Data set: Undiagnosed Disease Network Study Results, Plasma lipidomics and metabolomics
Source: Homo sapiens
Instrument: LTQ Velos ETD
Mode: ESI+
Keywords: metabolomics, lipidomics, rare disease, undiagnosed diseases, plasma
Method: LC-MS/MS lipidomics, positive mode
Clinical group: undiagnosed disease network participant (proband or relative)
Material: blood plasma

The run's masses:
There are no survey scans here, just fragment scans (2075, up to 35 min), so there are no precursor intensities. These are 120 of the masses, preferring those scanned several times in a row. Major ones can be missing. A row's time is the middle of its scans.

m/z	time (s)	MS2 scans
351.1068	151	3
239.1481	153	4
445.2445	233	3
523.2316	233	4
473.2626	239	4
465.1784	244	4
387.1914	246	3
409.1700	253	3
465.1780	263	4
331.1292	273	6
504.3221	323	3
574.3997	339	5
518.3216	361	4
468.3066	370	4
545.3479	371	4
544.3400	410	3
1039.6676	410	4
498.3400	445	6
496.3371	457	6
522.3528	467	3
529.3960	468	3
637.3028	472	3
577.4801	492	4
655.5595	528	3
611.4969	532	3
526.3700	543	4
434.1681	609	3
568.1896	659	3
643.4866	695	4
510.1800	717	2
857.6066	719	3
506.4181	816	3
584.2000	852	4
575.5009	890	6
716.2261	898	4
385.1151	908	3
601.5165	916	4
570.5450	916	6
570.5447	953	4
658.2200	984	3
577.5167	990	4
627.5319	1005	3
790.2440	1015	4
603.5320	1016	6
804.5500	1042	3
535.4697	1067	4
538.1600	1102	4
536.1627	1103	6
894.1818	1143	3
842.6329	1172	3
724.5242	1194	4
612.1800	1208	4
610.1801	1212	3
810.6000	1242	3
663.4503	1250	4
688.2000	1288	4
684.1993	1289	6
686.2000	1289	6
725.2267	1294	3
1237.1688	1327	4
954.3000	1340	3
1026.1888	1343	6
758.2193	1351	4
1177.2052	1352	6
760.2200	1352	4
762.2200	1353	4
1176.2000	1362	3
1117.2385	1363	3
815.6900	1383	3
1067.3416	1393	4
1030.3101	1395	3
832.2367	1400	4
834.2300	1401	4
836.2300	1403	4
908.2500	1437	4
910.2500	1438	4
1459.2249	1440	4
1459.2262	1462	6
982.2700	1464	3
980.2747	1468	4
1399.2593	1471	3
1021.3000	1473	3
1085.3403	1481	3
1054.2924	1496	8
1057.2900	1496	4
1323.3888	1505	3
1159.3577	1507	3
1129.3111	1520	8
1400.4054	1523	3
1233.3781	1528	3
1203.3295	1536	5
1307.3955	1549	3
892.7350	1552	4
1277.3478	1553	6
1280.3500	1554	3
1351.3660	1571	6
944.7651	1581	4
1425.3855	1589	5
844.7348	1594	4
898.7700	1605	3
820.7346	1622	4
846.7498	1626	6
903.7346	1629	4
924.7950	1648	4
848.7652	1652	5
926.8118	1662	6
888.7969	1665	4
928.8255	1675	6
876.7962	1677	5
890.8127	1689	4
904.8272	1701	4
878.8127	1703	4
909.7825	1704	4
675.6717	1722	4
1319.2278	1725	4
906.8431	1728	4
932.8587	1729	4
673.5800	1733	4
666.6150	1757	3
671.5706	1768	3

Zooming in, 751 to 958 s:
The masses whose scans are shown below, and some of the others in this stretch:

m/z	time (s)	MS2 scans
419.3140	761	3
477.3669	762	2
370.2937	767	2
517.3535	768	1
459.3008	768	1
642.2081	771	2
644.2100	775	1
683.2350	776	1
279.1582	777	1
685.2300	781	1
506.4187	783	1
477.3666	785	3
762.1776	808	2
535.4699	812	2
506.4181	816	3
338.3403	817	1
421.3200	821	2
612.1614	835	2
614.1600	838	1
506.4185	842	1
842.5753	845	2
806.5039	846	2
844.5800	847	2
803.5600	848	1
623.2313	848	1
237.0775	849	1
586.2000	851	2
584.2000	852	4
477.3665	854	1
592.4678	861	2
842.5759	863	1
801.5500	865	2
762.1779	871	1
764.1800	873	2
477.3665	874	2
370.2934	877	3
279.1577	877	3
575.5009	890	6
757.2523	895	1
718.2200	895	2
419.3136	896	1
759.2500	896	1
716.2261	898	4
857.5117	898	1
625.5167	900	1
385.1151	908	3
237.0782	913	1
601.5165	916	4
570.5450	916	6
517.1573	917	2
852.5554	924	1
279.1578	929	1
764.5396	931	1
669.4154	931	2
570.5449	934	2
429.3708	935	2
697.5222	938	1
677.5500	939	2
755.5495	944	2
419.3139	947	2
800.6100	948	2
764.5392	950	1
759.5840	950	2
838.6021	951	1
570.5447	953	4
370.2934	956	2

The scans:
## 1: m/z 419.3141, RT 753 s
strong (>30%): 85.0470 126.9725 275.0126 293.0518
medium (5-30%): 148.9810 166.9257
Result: Best ion formula, uncertain: C26H43O4+. This scan alone may not settle the call. Some main peaks are unassigned, so the spectrum may be mixed.

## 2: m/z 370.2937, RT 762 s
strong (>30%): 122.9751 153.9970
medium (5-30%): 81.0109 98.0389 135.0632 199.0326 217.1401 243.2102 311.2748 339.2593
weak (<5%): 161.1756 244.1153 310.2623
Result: Best ion formula, uncertain: C21H40NO4+. This scan alone may not settle the call. Some main peaks are unassigned, so the spectrum may be mixed.

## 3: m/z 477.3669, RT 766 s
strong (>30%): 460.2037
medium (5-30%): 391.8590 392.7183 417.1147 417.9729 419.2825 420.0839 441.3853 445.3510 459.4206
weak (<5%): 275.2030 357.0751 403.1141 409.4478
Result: Best ion formula, uncertain: C28H49N2O4+. This scan alone may not settle the call. Some main peaks are unassigned, so the spectrum may be mixed.

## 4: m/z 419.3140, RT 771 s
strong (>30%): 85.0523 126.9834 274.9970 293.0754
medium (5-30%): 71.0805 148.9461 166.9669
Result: Best ion formula, uncertain: C26H43O4+. This scan alone may not settle the call. Some main peaks are unassigned, so the spectrum may be mixed.

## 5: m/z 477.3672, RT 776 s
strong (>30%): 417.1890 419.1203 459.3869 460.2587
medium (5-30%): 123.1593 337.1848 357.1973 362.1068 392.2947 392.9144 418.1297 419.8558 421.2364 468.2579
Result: Best ion formula, uncertain: C28H49N2O4+. This scan alone may not settle the call. Some main peaks are unassigned, so the spectrum may be mixed.

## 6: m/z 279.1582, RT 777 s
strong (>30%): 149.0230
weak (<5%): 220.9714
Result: Likely formula C16H22O4 ([M+H]+, ion C16H23O4+). Confidence 0.95. Likely class: Benzene and substituted derivatives.
Fragment ions: 149.0230 C8H5O3+ (loss of C8H18O)

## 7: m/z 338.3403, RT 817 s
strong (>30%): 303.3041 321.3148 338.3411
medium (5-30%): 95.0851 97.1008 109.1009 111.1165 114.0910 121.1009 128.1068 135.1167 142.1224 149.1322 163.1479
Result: FA 22:1 amide, C22H43NO, [M+H]+ (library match).
Fragment ions: 338.3411 C22H44NO+ precursor | 321.3148 C22H41O+ (loss of NH3) | 303.3041 C22H39+ (loss of H2O + NH3) | 163.1479 C12H19+ | 149.1322 C11H17+ | 142.1224 C8H16NO+ (loss of C14H28) | 135.1167 C10H15+ | 128.1068 C7H14NO+ | 121.1009 C9H13+ | 114.0910 C6H12NO+ | 111.1165 C8H15+ | 109.1009 C8H13+ | 97.1008 C7H13+

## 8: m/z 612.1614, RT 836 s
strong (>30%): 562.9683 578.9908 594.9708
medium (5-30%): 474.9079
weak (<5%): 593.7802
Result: Likely siloxane background ion. This scan alone may not settle the call. Confidence 0.93.

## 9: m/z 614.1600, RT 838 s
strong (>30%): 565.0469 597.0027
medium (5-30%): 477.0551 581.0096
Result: Likely siloxane background ion. This scan alone may not settle the call. Confidence 0.93.

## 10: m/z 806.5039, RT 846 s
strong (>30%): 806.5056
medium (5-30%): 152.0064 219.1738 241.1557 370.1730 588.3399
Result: [M+Na]+ of C48H69N3O6; a weak lead is CC(C)Cc1cc(Cn2c(=O)n(Cc3cc(CC(C)C)c(O)c(C(C)(C)C)c3)c(=O)n(Cc3cc(CC(C)C)c(O)c(C(C)(C)C)c3)c2=O)cc(C(C)(C)C)c1O or something close to it. Confidence 0.51. Likely class: Benzene and substituted derivatives.
Fragment ions: 806.5056 C48H69N3NaO6+ precursor | 370.1730 C18H25N3NaO4+ | 241.1557 C15H22NaO+ | 219.1738 C15H23O+ | 152.0064 C3H3N3NaO3+

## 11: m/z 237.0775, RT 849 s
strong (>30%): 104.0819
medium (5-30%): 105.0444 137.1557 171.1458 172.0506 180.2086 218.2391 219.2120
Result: Best ion formula, uncertain: C12H14ClN2O+. This scan alone may not settle the call. Some main peaks are unassigned, so the spectrum may be mixed.

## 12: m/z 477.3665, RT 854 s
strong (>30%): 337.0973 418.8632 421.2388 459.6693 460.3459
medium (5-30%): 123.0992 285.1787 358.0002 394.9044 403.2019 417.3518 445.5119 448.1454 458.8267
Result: Best ion formula, uncertain: C28H49N2O4+. This scan alone may not settle the call. Some main peaks are unassigned, so the spectrum may be mixed.

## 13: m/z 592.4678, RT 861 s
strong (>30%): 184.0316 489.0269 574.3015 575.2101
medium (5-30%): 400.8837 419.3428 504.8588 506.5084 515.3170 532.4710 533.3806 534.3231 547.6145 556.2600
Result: The ion is C32H67NO6P+. This scan alone may not settle the call. Some main peaks are unassigned, so the spectrum may be mixed.

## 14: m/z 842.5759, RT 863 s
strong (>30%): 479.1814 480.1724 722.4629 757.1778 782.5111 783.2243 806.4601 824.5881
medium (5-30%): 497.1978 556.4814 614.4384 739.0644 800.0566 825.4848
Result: Best ion formula, uncertain: C50H76N5O6+. Another ion of the same compound would help confirm this.

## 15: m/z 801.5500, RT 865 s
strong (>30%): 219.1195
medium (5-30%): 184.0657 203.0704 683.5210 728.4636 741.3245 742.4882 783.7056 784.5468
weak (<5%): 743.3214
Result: Best ion formula, uncertain: C48H73N4O6+. This scan alone may not settle the call.

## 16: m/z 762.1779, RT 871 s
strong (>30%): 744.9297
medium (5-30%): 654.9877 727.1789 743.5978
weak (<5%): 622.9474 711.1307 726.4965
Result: Likely siloxane background ion. This scan alone may not settle the call. Confidence 0.93.

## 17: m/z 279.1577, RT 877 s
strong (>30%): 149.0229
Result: Likely formula C16H22O4 ([M+H]+, ion C16H23O4+). Confidence 0.75. Likely class: Benzene and substituted derivatives.
Fragment ions: 149.0229 C8H5O3+ (loss of C8H18O)
Structure candidates for C16H22O4 [M+H]+, most likely first: 0.25 Diisobutyl phthalate, CC(C)COC(=O)c1ccccc1C(=O)OCC(C)C | 0.07 Dibutyl phthalate, CCCCOC(=O)c1ccccc1C(=O)OCCCC | 0.05 Octyl hydrogen phthalate, CCCCCCCCOC(=O)c1ccccc1C(=O)O | 0.05 MEHP, CCCCC(CC)COC(=O)c1ccccc1C(=O)O | 0.58 not listed

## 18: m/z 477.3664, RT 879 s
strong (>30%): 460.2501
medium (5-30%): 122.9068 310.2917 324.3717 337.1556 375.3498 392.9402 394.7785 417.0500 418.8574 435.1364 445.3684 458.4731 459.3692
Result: Best ion formula, uncertain: C28H49N2O4+. This scan alone may not settle the call. Some main peaks are unassigned, so the spectrum may be mixed.

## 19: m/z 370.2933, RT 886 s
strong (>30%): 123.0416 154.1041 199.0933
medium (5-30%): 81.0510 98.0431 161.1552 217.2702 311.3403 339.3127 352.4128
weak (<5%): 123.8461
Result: Best ion formula, uncertain: C21H40NO4+. Some main peaks are unassigned, so the spectrum may be mixed.

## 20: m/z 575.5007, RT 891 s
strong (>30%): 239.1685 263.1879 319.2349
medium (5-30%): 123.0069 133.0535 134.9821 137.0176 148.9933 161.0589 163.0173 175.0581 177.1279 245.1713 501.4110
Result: The ion is C37H67O4+. This scan alone may not settle the call. Some main peaks are unassigned, so the spectrum may be mixed.

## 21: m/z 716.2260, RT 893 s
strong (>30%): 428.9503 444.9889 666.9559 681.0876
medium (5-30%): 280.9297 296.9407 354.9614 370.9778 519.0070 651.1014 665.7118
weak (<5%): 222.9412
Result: Likely siloxane background ion. This scan alone may not settle the call. Confidence 0.93.

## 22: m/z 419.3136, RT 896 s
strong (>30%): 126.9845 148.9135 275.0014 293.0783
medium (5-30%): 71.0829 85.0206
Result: The ion is C26H43O4+. This scan alone may not settle the call. Some main peaks are unassigned, so the spectrum may be mixed.

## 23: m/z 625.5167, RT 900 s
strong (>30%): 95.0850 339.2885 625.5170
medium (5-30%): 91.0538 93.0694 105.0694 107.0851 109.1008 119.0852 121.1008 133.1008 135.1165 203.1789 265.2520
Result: Likely formula C41H70O5 ([M+H-H2O]+, ion C41H69O4+). Confidence 0.98. Likely class: Glycerolipids.
Fragment ions: 625.5170 C41H69O4+ precursor | 339.2885 C21H39O3+ | 265.2520 C18H33O+ | 203.1789 C15H23+ | 135.1165 C10H15+ | 133.1008 C10H13+ | 121.1008 C9H13+ | 119.0852 C9H11+ | 109.1008 C8H13+ | 107.0851 C8H11+ | 105.0694 C8H9+ | 95.0850 C7H11+ | 93.0694 C7H9+ | 91.0538 C7H7+

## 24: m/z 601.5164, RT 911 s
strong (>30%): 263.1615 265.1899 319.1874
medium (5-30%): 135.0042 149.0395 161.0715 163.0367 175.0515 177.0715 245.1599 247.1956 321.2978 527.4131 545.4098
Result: Best ion formula, uncertain: C39H69O4+. This scan alone may not settle the call. Some main peaks are unassigned, so the spectrum may be mixed.

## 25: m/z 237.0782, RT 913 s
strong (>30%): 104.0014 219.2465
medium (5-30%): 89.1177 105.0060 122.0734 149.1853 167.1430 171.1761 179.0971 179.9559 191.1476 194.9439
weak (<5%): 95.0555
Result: Best ion formula, uncertain: C12H14ClN2O+. This scan alone may not settle the call.

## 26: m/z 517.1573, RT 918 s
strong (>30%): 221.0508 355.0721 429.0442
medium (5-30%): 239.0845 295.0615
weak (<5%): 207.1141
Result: Likely siloxane background ion. This scan alone may not settle the call. Confidence 0.93.

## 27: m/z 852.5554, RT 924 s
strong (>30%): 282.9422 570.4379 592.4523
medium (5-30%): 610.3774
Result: Best ion formula, uncertain: C43H83NO13P+. Another ion of the same compound would help confirm this.

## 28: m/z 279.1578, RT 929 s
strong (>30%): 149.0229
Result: Likely formula C16H22O4 ([M+H]+, ion C16H23O4+). Confidence 0.96.
Fragment ions: 149.0229 C8H5O3+ (loss of C8H18O)

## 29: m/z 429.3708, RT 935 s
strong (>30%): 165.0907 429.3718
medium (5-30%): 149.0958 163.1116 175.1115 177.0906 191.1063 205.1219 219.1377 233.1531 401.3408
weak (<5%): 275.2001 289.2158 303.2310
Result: The ion is C29H49O2+. Confidence 0.98.
Fragment ions: 429.3718 C29H49O2+ precursor | 401.3408 C27H45O2+ (loss of C2H4) | 303.2310 C20H31O2+ (loss of C9H18) | 289.2158 C19H29O2+ (loss of C10H20) | 275.2001 C18H27O2+ (loss of C11H22) | 233.1531 C15H21O2+ (loss of C14H28) | 219.1377 C14H19O2+ | 205.1219 C13H17O2+ | 191.1063 C12H15O2+ | 177.0906 C11H13O2+ | 175.1115 C12H15O+ | 165.0907 C10H13O2+ | 163.1116 C11H15O+ | 149.0958 C10H13O+

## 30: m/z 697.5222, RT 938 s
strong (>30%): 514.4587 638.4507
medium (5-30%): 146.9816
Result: Lipid SM 32:1;O2 (C37H75N2O6P, [M+Na]+); chains and positions are not fixed. Confidence 0.97.
Fragment ions: 638.4507 C34H66NNaO6P+ (loss of C3H9N) | 146.9816 C2H5NaO4P+

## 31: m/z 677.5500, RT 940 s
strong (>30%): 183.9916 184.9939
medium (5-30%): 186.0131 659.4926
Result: Likely inorganic or metal-containing ion. This scan alone may not settle the call. Confidence 0.70.

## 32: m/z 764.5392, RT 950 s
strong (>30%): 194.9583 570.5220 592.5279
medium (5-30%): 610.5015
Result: Best ion formula, uncertain: C40H79NO10P+. This scan alone may not settle the call. Confidence 0.70.
Fragment ions: 610.5015 C36H68NO6+ (loss of C4H11O4P) | 592.5279 C37H70NO4+ (loss of C3H9O6P) | 570.5220 C38H68NO2+

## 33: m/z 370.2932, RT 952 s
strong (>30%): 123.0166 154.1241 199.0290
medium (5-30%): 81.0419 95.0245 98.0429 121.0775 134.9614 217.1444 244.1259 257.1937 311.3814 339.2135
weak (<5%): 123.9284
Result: Best ion formula, uncertain: C21H40NO4+. This scan alone may not settle the call.

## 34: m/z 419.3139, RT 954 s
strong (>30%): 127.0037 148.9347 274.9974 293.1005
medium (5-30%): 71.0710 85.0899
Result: The ion is C26H43O4+. This scan alone may not settle the call. Some main peaks are unassigned, so the spectrum may be mixed.

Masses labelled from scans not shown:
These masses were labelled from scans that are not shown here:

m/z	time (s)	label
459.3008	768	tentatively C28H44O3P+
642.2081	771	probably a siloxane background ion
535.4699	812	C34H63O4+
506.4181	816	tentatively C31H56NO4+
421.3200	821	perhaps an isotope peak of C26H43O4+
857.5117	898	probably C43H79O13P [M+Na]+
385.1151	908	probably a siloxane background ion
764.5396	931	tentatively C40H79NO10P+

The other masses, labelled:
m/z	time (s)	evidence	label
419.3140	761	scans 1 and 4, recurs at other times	tentatively C26H43O4+ (the spectrum may be mixed) (perhaps background, or a peak's tail)
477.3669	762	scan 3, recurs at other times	tentatively C28H49N2O4+ (the spectrum may be mixed) (perhaps background, or a peak's tail)
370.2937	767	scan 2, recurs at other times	tentatively C21H40NO4+ (the spectrum may be mixed) (perhaps background, or a peak's tail)
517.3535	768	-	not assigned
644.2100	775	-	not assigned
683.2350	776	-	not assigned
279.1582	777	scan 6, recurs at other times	probably C16H22O4 [M+H]+ (perhaps background, or a peak's tail)
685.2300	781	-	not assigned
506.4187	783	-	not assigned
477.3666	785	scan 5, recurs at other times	tentatively C28H49N2O4+ (the spectrum may be mixed) (perhaps background, or a peak's tail)
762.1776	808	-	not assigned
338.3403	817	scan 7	putatively FA 22:1 amide, C22H43NO [M+H]+, usually a lab contaminant
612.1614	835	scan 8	probably a siloxane background ion
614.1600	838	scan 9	probably a siloxane background ion
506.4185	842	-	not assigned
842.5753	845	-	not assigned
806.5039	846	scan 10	tentatively CC(C)Cc1cc(Cn2c(=O)n(Cc3cc(CC(C)C)c(O)c(C(C)(C)C)c3)c(=O)n(Cc3cc(CC(C)C)c(O)c(C(C)(C)C)c3)c2=O)cc(C(C)(C)C)c1O or an isomer, C48H69N3O6 [M+Na]+, usually a lab contaminant
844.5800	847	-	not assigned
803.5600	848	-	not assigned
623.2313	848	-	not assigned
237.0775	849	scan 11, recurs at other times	tentatively C12H14ClN2O+ (the spectrum may be mixed) (perhaps background, or a peak's tail)
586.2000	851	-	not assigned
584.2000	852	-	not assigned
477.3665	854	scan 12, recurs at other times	tentatively C28H49N2O4+ (the spectrum may be mixed) (perhaps background, or a peak's tail)
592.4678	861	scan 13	probably C32H67NO6P+ (the spectrum may be mixed)
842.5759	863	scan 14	tentatively C50H76N5O6+
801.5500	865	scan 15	tentatively C48H73N4O6+
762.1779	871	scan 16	probably a siloxane background ion
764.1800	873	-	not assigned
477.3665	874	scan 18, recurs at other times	tentatively C28H49N2O4+ (the spectrum may be mixed) (perhaps background, or a peak's tail)
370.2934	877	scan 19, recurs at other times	tentatively C21H40NO4+ (the spectrum may be mixed) (perhaps background, or a peak's tail)
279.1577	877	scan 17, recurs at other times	probably C16H22O4 [M+H]+ (perhaps background, or a peak's tail)
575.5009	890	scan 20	probably C37H67O4+ (the spectrum may be mixed)
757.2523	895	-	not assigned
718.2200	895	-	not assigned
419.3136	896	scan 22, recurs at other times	probably C26H43O4+ (the spectrum may be mixed) (perhaps background, or a peak's tail)
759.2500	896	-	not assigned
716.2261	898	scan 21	probably a siloxane background ion
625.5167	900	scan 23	probably C41H70O5 [M+H-H2O]+
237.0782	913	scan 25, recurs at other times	tentatively C12H14ClN2O+ (perhaps background, or a peak's tail)
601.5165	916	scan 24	tentatively C39H69O4+ (the spectrum may be mixed)
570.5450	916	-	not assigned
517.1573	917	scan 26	probably a siloxane background ion
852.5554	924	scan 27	tentatively C43H83NO13P+
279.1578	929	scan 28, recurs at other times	probably C16H22O4 [M+H]+ (perhaps background, or a peak's tail)
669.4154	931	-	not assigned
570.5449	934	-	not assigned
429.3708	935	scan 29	C29H49O2+
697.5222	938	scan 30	SM 32:1;O2, C37H75N2O6P [M+Na]+
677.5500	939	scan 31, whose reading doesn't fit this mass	not assigned
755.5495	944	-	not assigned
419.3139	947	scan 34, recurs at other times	probably C26H43O4+ (the spectrum may be mixed) (perhaps background, or a peak's tail)
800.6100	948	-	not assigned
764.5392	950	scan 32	tentatively C40H79NO10P+
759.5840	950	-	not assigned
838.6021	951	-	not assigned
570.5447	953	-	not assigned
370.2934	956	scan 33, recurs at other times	tentatively C21H40NO4+ (perhaps background, or a peak's tail)